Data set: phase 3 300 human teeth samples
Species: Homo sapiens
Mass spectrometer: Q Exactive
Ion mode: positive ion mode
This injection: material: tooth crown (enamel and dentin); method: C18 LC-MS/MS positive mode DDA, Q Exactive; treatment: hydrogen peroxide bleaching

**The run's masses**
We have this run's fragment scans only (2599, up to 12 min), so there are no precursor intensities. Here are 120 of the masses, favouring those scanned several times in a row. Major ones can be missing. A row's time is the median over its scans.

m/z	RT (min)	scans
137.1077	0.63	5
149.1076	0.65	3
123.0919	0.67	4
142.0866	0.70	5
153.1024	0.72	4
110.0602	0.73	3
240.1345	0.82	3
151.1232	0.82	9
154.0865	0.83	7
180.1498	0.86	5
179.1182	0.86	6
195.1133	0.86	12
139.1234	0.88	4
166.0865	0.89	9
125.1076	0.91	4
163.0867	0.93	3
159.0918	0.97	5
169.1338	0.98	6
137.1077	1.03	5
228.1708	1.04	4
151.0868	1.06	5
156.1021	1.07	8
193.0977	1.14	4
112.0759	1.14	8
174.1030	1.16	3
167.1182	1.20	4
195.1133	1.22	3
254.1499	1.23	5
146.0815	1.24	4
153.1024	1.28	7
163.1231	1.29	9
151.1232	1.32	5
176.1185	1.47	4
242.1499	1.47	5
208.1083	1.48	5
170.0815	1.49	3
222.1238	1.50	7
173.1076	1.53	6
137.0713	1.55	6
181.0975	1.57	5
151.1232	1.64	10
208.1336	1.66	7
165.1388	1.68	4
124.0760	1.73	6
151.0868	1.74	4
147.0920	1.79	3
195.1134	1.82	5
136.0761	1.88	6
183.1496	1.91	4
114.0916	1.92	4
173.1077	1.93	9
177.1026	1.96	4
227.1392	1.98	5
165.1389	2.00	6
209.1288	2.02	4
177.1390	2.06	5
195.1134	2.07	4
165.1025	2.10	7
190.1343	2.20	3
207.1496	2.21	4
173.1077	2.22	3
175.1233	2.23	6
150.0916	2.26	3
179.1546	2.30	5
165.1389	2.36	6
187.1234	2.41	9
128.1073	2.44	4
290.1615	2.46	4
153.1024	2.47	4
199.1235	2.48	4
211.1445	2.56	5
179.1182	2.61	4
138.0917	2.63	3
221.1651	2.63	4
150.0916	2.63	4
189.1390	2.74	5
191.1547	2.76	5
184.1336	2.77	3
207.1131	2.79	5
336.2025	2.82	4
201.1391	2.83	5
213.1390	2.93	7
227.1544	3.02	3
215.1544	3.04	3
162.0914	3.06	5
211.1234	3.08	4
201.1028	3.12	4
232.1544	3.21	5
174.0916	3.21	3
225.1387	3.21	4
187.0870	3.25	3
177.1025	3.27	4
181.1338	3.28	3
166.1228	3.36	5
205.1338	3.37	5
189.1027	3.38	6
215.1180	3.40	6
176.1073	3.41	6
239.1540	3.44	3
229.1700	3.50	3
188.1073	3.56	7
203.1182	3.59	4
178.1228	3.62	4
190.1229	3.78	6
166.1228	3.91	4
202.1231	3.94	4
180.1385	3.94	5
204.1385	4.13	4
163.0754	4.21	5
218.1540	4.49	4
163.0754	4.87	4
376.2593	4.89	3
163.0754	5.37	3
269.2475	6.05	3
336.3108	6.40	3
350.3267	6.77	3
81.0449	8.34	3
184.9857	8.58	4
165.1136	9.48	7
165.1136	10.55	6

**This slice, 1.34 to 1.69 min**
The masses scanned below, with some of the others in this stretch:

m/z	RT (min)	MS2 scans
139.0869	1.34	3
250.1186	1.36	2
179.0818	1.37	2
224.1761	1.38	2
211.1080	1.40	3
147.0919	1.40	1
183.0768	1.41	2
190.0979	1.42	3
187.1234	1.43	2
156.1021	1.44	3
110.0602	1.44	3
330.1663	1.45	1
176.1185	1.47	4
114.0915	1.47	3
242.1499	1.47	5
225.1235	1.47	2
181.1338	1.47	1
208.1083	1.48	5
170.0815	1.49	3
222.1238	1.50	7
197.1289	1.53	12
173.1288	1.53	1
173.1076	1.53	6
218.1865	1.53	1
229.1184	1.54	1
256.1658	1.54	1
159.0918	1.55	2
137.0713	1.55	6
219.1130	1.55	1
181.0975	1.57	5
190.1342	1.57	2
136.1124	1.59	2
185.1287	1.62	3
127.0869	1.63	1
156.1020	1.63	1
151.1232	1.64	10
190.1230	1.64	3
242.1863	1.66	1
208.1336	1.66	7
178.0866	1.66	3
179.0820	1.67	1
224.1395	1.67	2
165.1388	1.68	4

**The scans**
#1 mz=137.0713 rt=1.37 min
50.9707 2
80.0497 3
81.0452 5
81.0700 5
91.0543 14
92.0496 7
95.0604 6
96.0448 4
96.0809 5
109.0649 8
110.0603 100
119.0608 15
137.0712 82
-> Fragments: 119.0608 C7H7N2+, 110.0603 C6H8NO+, 92.0496 C6H6N+. Composition C7H9N2O+; not identified further. (p = 1.00)

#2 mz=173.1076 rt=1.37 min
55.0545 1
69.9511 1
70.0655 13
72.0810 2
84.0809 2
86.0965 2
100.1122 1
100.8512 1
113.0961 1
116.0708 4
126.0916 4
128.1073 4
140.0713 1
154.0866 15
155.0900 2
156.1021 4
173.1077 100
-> Best ion formula, uncertain: C11H13N2+. Another ion of the same compound would help confirm this.

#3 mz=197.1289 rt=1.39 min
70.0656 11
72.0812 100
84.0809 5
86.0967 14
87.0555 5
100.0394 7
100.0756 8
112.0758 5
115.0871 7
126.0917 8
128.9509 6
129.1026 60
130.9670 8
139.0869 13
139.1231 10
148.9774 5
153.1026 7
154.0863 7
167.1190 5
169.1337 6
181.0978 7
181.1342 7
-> Assigned product ions: 139.1231 C8H15N2+, 139.0869 C7H11N2O+, 129.1026 C6H13N2O+, 86.0967 C5H12N+, 72.0812 C4H10N+, 70.0656 C4H8N+. Best ion formula, uncertain: C10H17N2O2+. (p = 0.75)

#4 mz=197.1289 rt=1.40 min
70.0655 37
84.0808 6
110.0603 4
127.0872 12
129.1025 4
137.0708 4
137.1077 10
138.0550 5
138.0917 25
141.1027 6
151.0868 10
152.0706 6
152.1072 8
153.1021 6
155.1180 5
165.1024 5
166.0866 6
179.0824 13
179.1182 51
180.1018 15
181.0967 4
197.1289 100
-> Fragment formulas: 179.1182 C10H15N2O+, 138.0917 C8H12NO+, 70.0655 C4H8N+. Composition C10H17N2O2+; not identified further. (p = 0.99)

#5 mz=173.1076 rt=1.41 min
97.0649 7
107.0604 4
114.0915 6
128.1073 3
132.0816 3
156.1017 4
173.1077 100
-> Best ion formula, uncertain: C11H13N2+. A better scan would help confirm this.

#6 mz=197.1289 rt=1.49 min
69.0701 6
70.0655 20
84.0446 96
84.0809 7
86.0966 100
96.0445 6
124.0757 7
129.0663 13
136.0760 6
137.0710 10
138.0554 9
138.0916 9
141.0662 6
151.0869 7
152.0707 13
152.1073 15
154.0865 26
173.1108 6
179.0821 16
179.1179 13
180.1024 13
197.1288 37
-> Assigned product ions: 154.0865 C8H12NO2+, 86.0966 C5H12N+, 84.0446 C4H6NO+. Composition C10H17N2O2+; not identified further. (p = 0.99)

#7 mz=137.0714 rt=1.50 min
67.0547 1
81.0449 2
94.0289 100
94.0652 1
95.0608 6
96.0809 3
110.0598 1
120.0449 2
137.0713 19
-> Assigned product ions: 95.0608 C5H7N2+, 94.0289 C5H4NO+. Composition C7H9N2O+; not identified further. (p = 0.98)

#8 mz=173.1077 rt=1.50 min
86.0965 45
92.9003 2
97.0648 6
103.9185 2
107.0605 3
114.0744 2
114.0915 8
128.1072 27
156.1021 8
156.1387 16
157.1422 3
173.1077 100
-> Best ion formula, uncertain: C11H13N2+.

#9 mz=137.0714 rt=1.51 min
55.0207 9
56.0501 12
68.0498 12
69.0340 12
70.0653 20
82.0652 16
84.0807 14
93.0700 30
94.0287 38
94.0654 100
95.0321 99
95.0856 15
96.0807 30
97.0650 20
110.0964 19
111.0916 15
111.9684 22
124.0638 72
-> Fragments: 97.0650 C6H9O+, 94.0654 C6H8N+, 94.0287 C5H4NO+, 82.0652 C5H8N+, 70.0653 C4H8N+, 56.0501 C3H6N+. Best ion formula, uncertain: C7H9N2O+. (p = 0.61)

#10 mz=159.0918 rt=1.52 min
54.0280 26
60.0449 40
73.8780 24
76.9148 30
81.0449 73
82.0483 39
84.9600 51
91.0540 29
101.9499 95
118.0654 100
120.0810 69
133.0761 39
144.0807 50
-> Best ion formula, uncertain: C10H11N2+. A better scan would help confirm this.

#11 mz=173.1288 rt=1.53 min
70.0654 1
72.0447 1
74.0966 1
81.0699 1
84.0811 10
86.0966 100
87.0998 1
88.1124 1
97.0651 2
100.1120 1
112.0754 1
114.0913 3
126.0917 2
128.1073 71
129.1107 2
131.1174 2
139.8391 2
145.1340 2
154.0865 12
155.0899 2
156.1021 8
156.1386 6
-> Fragments: 156.1021 C8H14NO2+, 128.1073 C7H14NO+, 86.0966 C5H12N+, 84.0811 C5H10N+. Composition C8H17N2O2+; not identified further. (p = 1.00). Likely class: Carboxylic acids and derivatives.
Ranked candidates for C8H16N2O2 [M+H]+:
  11% N-(5-formamidopentyl)acetamide, CC(=O)NCCCCCNC=O (in silico)
  4% 2-acetamido-4-methylpentanamide, CC(=O)NC(CC(C)C)C(N)=O
  85% not listed

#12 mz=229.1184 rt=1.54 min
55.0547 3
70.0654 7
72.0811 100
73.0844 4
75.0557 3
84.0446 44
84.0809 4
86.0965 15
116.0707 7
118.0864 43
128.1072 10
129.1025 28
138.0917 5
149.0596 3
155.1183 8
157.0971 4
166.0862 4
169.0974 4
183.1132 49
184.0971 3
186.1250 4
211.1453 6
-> Assigned ions: 183.1132 C9H15N2O2+, 72.0811 C4H10N+. Composition C10H17N2O4+; not identified further. (p = 1.00). Likely class: Carboxylic acids and derivatives.
Ranked candidates for C10H16N2O4 [M+H]+:
  29% Pyroglutamylvaline, CC(C)C(NC(=O)C1CCC(=O)N1)C(=O)O
  7% 3-(3,6-dioxo-5-propan-2-ylpiperazin-2-yl)propanoic acid, CC(C)C1NC(=O)C(CCC(=O)O)NC1=O
  64% not listed

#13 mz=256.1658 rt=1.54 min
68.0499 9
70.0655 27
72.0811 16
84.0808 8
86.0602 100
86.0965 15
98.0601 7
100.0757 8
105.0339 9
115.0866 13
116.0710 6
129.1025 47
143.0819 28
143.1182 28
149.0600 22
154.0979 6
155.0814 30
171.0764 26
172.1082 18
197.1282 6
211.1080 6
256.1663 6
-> Assigned product ions: 155.0814 C7H11N2O2+, 143.1182 C7H15N2O+, 143.0819 C6H11N2O2+, 129.1025 C6H13N2O+, 86.0602 C4H8NO+, 70.0655 C4H8N+. Ion C12H22N3O3+, likely [M+H]+ of C12H21N3O3; structure open. (p = 0.70)

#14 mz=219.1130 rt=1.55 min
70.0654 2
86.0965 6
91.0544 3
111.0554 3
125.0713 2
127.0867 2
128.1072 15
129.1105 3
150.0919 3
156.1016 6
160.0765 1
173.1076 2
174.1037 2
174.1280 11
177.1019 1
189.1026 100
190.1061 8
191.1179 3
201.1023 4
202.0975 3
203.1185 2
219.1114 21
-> Ion C12H15N2O2+, likely [M+H]+ of C12H14N2O2; structure open. (p = 0.78)

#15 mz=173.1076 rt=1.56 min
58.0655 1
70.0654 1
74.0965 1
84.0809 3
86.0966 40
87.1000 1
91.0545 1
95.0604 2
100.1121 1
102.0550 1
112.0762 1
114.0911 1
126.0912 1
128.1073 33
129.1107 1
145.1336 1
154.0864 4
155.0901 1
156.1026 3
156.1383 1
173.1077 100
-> Peaks explained: 95.0604 C5H7N2+, 84.0809 C5H10N+. Best ion formula, uncertain: C11H13N2+.

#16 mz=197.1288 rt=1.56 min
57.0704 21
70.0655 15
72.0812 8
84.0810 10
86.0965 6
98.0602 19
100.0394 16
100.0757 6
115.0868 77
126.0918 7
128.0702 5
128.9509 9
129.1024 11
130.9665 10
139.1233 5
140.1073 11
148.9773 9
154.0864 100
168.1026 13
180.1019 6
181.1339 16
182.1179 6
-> Fragment formulas: 154.0864 C8H12NO2+, 115.0868 C5H11N2O+, 98.0602 C5H8NO+, 57.0704 C4H9+. Best ion formula, uncertain: C10H17N2O2+. (p = 0.52)

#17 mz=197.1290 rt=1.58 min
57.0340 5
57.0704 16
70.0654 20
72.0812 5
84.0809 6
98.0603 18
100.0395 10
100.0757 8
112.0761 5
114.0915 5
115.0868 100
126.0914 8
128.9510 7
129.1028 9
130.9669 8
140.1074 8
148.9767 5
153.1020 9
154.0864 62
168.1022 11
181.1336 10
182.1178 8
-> Fragments: 154.0864 C8H12NO2+, 115.0868 C5H11N2O+. Best ion formula, uncertain: C10H17N2O2+. (p = 0.76)

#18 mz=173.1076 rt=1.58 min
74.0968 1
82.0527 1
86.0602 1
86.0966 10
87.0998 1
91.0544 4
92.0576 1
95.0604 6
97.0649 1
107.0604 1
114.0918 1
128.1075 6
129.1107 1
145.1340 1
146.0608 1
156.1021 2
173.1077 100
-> Peaks explained: 107.0604 C6H7N2+, 95.0604 C5H7N2+, 91.0544 C7H7+. Best ion formula, uncertain: C11H13N2+.

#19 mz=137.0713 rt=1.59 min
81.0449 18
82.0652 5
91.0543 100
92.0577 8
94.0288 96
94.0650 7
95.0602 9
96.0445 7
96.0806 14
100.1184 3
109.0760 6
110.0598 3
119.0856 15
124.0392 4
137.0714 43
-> Assigned ions: 95.0602 C5H7N2+, 94.0288 C5H4NO+, 81.0449 C4H5N2+. Best ion formula, uncertain: C7H9N2O+.

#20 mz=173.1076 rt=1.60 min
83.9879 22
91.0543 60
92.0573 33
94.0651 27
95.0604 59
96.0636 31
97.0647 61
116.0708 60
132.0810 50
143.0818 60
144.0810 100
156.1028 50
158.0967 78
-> Fragments: 144.0810 C10H10N+, 95.0604 C5H7N2+, 91.0543 C7H7+. Composition C11H13N2+; not identified further.

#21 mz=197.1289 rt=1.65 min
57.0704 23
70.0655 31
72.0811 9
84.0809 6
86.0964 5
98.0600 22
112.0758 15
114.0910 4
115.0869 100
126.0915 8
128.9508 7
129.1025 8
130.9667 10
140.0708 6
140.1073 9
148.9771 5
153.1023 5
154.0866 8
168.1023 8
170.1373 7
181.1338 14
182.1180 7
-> Fragment formulas: 140.1073 C8H14NO+, 115.0869 C5H11N2O+, 112.0758 C6H10NO+, 98.0600 C5H8NO+, 70.0655 C4H8N+, 57.0704 C4H9+. Best ion formula, uncertain: C10H17N2O2+. (p = 0.76)

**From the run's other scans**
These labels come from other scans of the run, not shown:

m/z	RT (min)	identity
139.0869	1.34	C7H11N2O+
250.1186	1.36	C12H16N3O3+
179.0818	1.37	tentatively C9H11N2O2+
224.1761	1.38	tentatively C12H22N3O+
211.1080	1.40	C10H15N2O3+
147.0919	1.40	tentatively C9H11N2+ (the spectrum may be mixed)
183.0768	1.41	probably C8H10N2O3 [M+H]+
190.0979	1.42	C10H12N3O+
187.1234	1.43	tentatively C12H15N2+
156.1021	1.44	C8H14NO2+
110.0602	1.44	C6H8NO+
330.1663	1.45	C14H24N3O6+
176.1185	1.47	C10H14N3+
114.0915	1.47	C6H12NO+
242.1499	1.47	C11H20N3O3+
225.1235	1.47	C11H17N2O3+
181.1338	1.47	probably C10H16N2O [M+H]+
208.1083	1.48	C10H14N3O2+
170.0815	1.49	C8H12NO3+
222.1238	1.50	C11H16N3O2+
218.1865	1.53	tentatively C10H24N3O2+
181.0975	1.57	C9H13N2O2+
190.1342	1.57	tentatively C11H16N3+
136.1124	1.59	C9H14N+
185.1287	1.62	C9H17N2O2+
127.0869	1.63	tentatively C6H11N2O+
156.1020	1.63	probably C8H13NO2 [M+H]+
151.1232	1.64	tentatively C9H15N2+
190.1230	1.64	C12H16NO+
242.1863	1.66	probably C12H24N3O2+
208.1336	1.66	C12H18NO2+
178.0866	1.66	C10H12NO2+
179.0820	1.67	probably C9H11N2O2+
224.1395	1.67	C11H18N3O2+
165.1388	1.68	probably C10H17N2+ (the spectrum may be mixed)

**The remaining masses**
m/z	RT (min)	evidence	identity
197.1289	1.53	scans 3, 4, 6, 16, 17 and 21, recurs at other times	tentatively C10H17N2O2+ (perhaps background, or a peak's tail)
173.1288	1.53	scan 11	C8H17N2O2+
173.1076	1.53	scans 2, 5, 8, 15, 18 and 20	tentatively C11H13N2+
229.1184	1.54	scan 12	C10H17N2O4+
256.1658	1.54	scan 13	probably C12H21N3O3 [M+H]+
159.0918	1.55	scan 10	tentatively C10H11N2+
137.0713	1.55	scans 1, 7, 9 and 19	C7H9N2O+
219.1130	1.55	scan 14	probably C12H14N2O2 [M+H]+